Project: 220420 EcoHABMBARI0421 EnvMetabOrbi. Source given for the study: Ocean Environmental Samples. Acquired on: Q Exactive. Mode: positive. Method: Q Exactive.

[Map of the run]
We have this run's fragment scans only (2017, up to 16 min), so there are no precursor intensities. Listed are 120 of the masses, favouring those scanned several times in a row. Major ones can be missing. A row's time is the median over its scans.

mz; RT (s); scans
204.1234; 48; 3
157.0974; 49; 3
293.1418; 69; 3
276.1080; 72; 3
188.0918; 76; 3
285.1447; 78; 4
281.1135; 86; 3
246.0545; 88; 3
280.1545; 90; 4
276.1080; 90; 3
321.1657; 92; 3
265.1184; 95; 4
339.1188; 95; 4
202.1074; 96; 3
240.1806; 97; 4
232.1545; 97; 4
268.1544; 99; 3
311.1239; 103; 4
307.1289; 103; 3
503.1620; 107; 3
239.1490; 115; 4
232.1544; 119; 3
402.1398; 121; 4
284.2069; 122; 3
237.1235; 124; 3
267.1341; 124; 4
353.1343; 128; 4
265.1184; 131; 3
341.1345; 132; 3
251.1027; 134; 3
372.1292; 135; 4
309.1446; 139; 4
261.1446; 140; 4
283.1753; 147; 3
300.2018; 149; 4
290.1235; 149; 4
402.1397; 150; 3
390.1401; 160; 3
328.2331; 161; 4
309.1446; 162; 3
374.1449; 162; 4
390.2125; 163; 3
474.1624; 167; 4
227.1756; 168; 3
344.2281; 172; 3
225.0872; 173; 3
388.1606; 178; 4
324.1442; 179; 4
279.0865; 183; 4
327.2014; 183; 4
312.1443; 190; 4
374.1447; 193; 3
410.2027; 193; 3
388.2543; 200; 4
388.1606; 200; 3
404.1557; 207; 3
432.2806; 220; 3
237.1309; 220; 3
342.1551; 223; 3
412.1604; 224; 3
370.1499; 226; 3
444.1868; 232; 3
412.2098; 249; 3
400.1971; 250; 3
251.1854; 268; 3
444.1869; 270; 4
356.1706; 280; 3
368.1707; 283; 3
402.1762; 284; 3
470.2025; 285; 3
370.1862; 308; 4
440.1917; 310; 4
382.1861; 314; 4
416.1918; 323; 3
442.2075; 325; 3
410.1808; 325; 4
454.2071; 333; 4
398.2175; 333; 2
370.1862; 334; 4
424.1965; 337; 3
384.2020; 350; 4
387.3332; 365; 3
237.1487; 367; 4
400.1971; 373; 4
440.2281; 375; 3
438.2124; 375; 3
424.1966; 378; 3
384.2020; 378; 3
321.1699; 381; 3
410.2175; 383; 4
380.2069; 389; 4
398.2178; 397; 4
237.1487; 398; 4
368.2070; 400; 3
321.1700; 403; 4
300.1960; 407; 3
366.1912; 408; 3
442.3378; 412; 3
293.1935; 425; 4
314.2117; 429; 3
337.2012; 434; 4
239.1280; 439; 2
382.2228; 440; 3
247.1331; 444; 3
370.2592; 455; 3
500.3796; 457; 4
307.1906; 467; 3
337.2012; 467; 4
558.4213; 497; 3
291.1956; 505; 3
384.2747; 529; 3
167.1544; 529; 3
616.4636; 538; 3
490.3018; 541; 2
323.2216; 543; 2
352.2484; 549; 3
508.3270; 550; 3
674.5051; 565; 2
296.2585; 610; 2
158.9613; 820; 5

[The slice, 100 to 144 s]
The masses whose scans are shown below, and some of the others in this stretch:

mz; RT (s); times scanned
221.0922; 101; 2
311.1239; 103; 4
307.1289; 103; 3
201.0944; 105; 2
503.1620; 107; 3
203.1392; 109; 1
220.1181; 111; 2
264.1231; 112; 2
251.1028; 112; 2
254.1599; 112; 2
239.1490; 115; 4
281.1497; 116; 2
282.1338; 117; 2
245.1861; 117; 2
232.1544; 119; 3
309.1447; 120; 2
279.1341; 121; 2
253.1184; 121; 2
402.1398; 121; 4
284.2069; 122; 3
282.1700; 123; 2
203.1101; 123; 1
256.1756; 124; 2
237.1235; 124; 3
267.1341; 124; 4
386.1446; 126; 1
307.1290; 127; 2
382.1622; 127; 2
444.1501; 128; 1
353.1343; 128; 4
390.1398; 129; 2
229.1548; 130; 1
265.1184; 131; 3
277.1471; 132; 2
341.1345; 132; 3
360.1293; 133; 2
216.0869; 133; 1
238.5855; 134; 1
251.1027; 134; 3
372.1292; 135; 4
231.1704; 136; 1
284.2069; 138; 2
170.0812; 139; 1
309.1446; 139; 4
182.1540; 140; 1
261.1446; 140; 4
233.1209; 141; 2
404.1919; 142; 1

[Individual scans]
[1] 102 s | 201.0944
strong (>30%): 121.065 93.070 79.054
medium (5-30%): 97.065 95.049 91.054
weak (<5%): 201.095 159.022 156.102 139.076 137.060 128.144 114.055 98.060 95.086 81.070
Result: Composition C10H17O2S+; not identified further. (p = 0.99).
Annotated peaks: 201.095 = precursor | 121.065 = C8H9O+ | 97.065 = C6H9O+ | 95.049 = C6H7O+ | 93.070 = C7H9+ | 91.054 = C7H7+ | 79.054 = C6H7+

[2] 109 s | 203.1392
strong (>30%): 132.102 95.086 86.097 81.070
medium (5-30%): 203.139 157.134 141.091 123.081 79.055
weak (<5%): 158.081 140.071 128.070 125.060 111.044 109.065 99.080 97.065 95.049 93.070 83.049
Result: Likely formula C9H18N2O3 ([M+H]+, ion C9H19N2O3+). (p = 0.99).
Annotated peaks: 203.139 = precursor | 157.134 = C8H17N2O+ | 141.091 = C8H13O2+ | 132.102 = C6H14NO2+ | 123.081 = C8H11O+ | 95.086 = C7H11+ | 86.097 = C5H12N+ | 81.070 = C6H9+ | 79.055 = C6H7+
Structure candidates for C9H18N2O3 [M+H]+, most likely first: Ala-Ile, CCC(C)C(NC(=O)C(C)N)C(=O)O, p=0.08 | Ala-Leu, CC(C)CC(NC(=O)C(C)N)C(=O)O, p=0.07 | other, p=0.85

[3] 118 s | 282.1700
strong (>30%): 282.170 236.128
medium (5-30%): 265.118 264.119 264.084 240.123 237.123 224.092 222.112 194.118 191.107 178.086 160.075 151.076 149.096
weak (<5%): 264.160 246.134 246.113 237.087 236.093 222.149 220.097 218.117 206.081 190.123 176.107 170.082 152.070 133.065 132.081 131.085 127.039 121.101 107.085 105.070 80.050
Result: Composition C15H24NO4+; not identified further. (p = 1.00).
Annotated peaks: 282.170 = precursor | 264.160 = C15H22NO3+ | 240.123 = C12H18NO4+ | 236.128 = C13H18NO3+ | 224.092 = C11H14NO4+ | 222.149 = C13H20NO2+ | 222.112 = C12H16NO3+ | 220.097 = C12H14NO3+ | 218.117 = C13H16NO2+ | 194.118 = C11H16NO2+ | 191.107 = C12H15O2+ | 190.123 = C12H16NO+ | 178.086 = C10H12NO2+ | 176.107 = C11H14NO+ | 170.082 = C8H12NO3+ | 152.070 = C8H10NO2+ | 151.076 = C9H11O2+ | 149.096 = C10H13O+ | 133.065 = C9H9O+ | 132.081 = C9H10N+ | 131.085 = C10H11+ | 127.039 = C6H7O3+ | 121.101 = C9H13+ | 107.085 = C8H11+ | 105.070 = C8H9+ | 80.050 = C5H6N+

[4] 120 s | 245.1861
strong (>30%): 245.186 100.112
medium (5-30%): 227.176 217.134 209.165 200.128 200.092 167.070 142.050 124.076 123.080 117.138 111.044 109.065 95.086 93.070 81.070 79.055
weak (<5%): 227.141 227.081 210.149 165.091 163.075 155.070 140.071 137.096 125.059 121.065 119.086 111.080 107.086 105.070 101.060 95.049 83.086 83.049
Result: Likely formula C12H24N2O3 ([M+H]+, ion C12H25N2O3+). (p = 0.92).
Annotated peaks: 245.186 = precursor | 227.176 = C12H23N2O2+ | 210.149 = C12H20NO2+ | 209.165 = C12H21N2O+ | 200.128 = C10H18NO3+ | 137.096 = C9H13O+ | 125.059 = C7H9O2+ | 124.076 = C7H10NO+ | 123.080 = C8H11O+ | 121.065 = C8H9O+ | 119.086 = C9H11+ | 117.138 = C6H17N2+ | 111.080 = C7H11O+ | 111.044 = C6H7O2+ | 109.065 = C7H9O+ | 107.086 = C8H11+ | 105.070 = C8H9+ | 101.060 = C5H9O2+ | 100.112 = C6H14N+ | 95.086 = C7H11+ | 95.049 = C6H7O+ | 93.070 = C7H9+ | 83.086 = C6H11+ | 83.049 = C5H7O+ | 81.070 = C6H9+ | 79.055 = C6H7+

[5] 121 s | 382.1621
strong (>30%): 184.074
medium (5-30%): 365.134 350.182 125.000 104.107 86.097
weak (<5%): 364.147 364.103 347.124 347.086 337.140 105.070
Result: Fragments with one fitting formula: 104.107 C5H14NO+, 86.097 C5H12N+. Ranked ion formulas (unconfirmed): C15H29NO8P+, score 0.43; C17H24N3O7+, score 0.19. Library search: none.

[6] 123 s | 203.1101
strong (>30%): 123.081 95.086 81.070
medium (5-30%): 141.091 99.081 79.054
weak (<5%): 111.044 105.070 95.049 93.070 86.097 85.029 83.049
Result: Composition C10H19O2S+; not identified further. (p = 0.98).
Annotated peaks: 141.091 = C8H13O2+ | 123.081 = C8H11O+ | 99.081 = C6H11O+ | 95.086 = C7H11+ | 81.070 = C6H9+ | 79.054 = C6H7+

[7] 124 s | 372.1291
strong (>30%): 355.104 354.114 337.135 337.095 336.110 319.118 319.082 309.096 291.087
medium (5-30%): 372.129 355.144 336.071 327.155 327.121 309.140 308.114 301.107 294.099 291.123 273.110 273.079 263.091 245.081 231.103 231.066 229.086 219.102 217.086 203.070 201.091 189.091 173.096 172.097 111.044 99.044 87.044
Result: Composition C16H22NO9+; not identified further. (p = 1.00).
Annotated peaks: 372.129 = precursor | 355.104 = C16H19O9+ | 319.082 = C16H15O7+ | 309.096 = C15H17O7+ | 308.114 = C15H18NO6+ | 291.087 = C15H15O6+ | 263.091 = C14H15O5+ | 245.081 = C14H13O4+ | 231.103 = C14H15O3+ | 231.066 = C13H11O4+ | 229.086 = C14H13O3+ | 219.102 = C13H15O3+ | 217.086 = C13H13O3+ | 203.070 = C12H11O3+ | 201.091 = C13H13O2+ | 189.091 = C12H13O2+ | 173.096 = C12H13O+ | 172.097 = C8H14NO3+ | 111.044 = C6H7O2+ | 99.044 = C5H7O2+ | 87.044 = C4H7O2+

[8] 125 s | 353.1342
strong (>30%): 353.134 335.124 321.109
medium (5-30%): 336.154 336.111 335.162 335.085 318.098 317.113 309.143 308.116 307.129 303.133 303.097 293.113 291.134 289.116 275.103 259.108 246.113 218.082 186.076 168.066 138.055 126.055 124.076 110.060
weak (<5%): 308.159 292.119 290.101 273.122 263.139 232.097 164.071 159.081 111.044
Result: Composition C16H21N2O7+; not identified further. A better scan would help confirm this. (p = 0.97).
Annotated peaks: 353.134 = precursor | 335.124 = C16H19N2O6+ | 321.109 = C15H17N2O6+ | 318.098 = C16H16NO6+ | 317.113 = C16H17N2O5+ | 307.129 = C15H19N2O5+ | 303.097 = C15H15N2O5+ | 293.113 = C14H17N2O5+ | 291.134 = C15H19N2O4+ | 289.116 = C12H19NO7+• | 275.103 = C14H15N2O4+ | 263.139 = C14H19N2O3+ | 259.108 = C14H15N2O3+ | 246.113 = C14H16NO3+ | 232.097 = C13H14NO3+ | 218.082 = C12H12NO3+ | 186.076 = C8H12NO4+ | 168.066 = C8H10NO3+ | 164.071 = C9H10NO2+ | 159.081 = C11H11O+ | 138.055 = C7H8NO2+ | 126.055 = C6H8NO2+ | 124.076 = C7H10NO+ | 111.044 = C6H7O2+ | 110.060 = C6H8NO+

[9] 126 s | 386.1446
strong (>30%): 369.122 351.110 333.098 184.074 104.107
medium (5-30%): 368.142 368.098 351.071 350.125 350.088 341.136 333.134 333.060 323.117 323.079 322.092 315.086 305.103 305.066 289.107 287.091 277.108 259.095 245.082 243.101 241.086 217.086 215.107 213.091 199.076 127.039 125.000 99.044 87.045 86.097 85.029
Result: Fragments with one fitting formula: 127.039 C6H7O3+, 104.107 C5H14NO+, 99.044 C5H7O2+, 87.045 C4H7O2+, 86.097 C5H12N+, 85.029 C4H5O2+. No formula scored well. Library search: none.

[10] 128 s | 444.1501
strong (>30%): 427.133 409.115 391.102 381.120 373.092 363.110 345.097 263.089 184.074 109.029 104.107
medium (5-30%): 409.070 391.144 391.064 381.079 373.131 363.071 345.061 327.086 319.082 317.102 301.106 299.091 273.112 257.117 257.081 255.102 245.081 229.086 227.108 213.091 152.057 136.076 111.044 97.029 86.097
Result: Fragments with one fitting formula: 136.076 C8H10NO+, 111.044 C6H7O2+, 109.029 C6H5O2+, 104.107 C5H14NO+, 97.029 C5H5O2+, 86.097 C5H12N+. No formula scored well. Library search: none.

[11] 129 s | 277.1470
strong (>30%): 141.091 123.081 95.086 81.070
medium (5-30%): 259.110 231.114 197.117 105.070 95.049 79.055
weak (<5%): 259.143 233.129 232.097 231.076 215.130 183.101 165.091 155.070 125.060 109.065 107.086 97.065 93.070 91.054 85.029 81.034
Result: Ranked ion formulas (unconfirmed): C13H25O4S+, score 0.63. If right, neutral C13H24O4S, [M+H]+. Assuming C13H25O4S+: assigned ions: 197.117 C11H17O3+, 141.091 C8H13O2+, 123.081 C8H11O+, 105.070 C8H9+, 95.086 C7H11+, 95.049 C6H7O+, 81.070 C6H9+, 79.055 C6H7+. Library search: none.

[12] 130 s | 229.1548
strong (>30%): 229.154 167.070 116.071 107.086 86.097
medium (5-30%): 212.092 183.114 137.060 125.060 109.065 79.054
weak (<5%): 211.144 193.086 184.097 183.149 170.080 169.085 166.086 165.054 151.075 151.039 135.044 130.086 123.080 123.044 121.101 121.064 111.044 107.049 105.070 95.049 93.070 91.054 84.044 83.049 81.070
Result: Likely formula C11H20N2O3 ([M+H]+, ion C11H21N2O3+). (p = 0.93). Class: Carboxylic acids and derivatives.
Annotated peaks: 229.154 = precursor | 184.097 = C9H14NO3+ | 183.114 = C9H15N2O2+ | 151.075 = C9H11O2+ | 137.060 = C8H9O2+ | 130.086 = C6H12NO2+ | 125.060 = C7H9O2+ | 121.064 = C8H9O+ | 116.071 = C5H10NO2+ | 109.065 = C7H9O+ | 107.086 = C8H11+ | 105.070 = C8H9+ | 95.049 = C6H7O+ | 91.054 = C7H7+ | 86.097 = C5H12N+ | 79.054 = C6H7+

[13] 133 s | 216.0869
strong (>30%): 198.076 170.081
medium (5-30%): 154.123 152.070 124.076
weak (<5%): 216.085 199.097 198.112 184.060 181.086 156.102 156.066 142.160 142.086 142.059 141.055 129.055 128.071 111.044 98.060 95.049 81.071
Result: Tentatively Succinyl-L-proline, O=C(O)CCC(=O)N1CCCC1C(=O)O (C9H13NO5, [M+H]+). (p = 0.55).
Annotated peaks: 216.085 = precursor | 198.076 = C9H12NO4+ | 170.081 = C8H12NO3+ | 152.070 = C8H10NO2+ | 142.086 = C7H12NO2+ | 124.076 = C7H10NO+ | 111.044 = C6H7O2+
Structure candidates for C9H13NO5 [M+H]+, most likely first: Succinyl-L-proline, O=C(O)CCC(=O)N1CCCC1C(=O)O, p=0.55 | other, p=0.45

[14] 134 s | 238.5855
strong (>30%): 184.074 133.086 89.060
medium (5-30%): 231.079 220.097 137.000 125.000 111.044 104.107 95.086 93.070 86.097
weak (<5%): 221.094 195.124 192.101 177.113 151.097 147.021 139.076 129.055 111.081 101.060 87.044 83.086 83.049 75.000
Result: No formula scored well. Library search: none.

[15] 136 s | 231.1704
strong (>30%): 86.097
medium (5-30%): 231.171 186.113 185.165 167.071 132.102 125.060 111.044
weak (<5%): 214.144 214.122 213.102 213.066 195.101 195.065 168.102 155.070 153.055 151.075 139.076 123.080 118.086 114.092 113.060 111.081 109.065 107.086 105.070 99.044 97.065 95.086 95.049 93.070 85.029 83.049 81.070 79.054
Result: Likely formula C11H22N2O3 ([M+H]+, ion C11H23N2O3+). (p = 0.77).
Annotated peaks: 231.171 = precursor | 214.144 = C11H20NO3+ | 186.113 = C9H16NO3+ | 185.165 = C10H21N2O+ | 132.102 = C6H14NO2+ | 125.060 = C7H9O2+ | 111.044 = C6H7O2+ | 109.065 = C7H9O+ | 107.086 = C8H11+ | 86.097 = C5H12N+

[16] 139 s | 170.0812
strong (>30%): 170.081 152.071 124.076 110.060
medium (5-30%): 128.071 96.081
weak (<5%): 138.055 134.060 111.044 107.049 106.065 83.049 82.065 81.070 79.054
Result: Composition C8H12NO3+; not identified further. (p = 1.00).
Annotated peaks: 170.081 = precursor | 152.071 = C8H10NO2+ | 134.060 = C8H8NO+ | 128.071 = C6H10NO2+ | 124.076 = C7H10NO+ | 110.060 = C6H8NO+ | 96.081 = C6H10N+ | 81.070 = C6H9+

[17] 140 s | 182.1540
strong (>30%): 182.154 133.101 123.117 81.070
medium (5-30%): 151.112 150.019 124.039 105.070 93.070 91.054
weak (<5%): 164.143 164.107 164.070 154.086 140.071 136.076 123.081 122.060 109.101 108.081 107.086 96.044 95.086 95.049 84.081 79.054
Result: Composition C11H20NO+; not identified further. (p = 1.00).
Annotated peaks: 182.154 = precursor | 151.112 = C10H15O+ | 133.101 = C10H13+ | 123.117 = C9H15+ | 109.101 = C8H13+ | 107.086 = C8H11+ | 105.070 = C8H9+ | 96.044 = C5H6NO+ | 95.086 = C7H11+ | 93.070 = C7H9+ | 91.054 = C7H7+ | 81.070 = C6H9+ | 79.054 = C6H7+

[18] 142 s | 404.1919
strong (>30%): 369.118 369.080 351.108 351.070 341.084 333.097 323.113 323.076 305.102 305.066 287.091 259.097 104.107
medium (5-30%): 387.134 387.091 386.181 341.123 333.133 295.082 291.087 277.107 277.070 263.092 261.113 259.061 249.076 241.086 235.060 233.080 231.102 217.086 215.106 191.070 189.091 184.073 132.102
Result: Neutral losses: H2O to 386.181. Fragments with one fitting formula: 132.102 C6H14NO2+, 104.107 C5H14NO+. No formula scored well. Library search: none.

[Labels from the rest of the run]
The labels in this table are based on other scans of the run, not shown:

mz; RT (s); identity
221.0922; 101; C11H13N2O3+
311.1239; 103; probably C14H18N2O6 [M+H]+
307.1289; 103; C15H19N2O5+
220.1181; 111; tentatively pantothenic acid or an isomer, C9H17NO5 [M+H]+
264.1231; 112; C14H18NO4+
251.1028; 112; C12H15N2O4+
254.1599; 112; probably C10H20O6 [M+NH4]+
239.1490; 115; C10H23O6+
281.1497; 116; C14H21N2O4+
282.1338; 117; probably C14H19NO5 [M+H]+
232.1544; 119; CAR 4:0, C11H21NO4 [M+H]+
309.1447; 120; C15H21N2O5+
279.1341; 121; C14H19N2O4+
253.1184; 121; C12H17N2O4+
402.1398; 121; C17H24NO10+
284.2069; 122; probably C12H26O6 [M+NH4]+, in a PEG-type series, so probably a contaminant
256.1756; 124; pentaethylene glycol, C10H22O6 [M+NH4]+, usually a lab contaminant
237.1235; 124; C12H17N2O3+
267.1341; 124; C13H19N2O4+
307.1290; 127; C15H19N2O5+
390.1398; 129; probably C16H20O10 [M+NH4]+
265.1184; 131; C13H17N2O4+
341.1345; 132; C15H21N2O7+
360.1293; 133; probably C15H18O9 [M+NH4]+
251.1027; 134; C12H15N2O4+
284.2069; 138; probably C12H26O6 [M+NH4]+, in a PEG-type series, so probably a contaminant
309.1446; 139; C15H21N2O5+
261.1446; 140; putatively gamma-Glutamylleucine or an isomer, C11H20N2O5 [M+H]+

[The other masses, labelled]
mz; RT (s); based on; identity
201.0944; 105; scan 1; C10H17O2S+
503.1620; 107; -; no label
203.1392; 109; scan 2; probably C9H18N2O3 [M+H]+
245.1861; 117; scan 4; probably C12H24N2O3 [M+H]+
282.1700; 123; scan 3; C15H24NO4+
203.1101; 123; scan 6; C10H19O2S+
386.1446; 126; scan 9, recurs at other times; no label (perhaps background, or a peak's tail)
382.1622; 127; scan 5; no label
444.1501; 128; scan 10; no label
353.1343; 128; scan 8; probably C16H21N2O7+
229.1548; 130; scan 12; probably C11H20N2O3 [M+H]+
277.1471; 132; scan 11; no label
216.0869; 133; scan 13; tentatively Succinyl-L-proline, C9H13NO5 [M+H]+
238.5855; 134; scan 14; no label
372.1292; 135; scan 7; C16H22NO9+
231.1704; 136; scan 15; probably C11H22N2O3 [M+H]+
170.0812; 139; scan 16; C8H12NO3+
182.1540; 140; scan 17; C11H20NO+
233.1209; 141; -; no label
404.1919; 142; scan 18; no label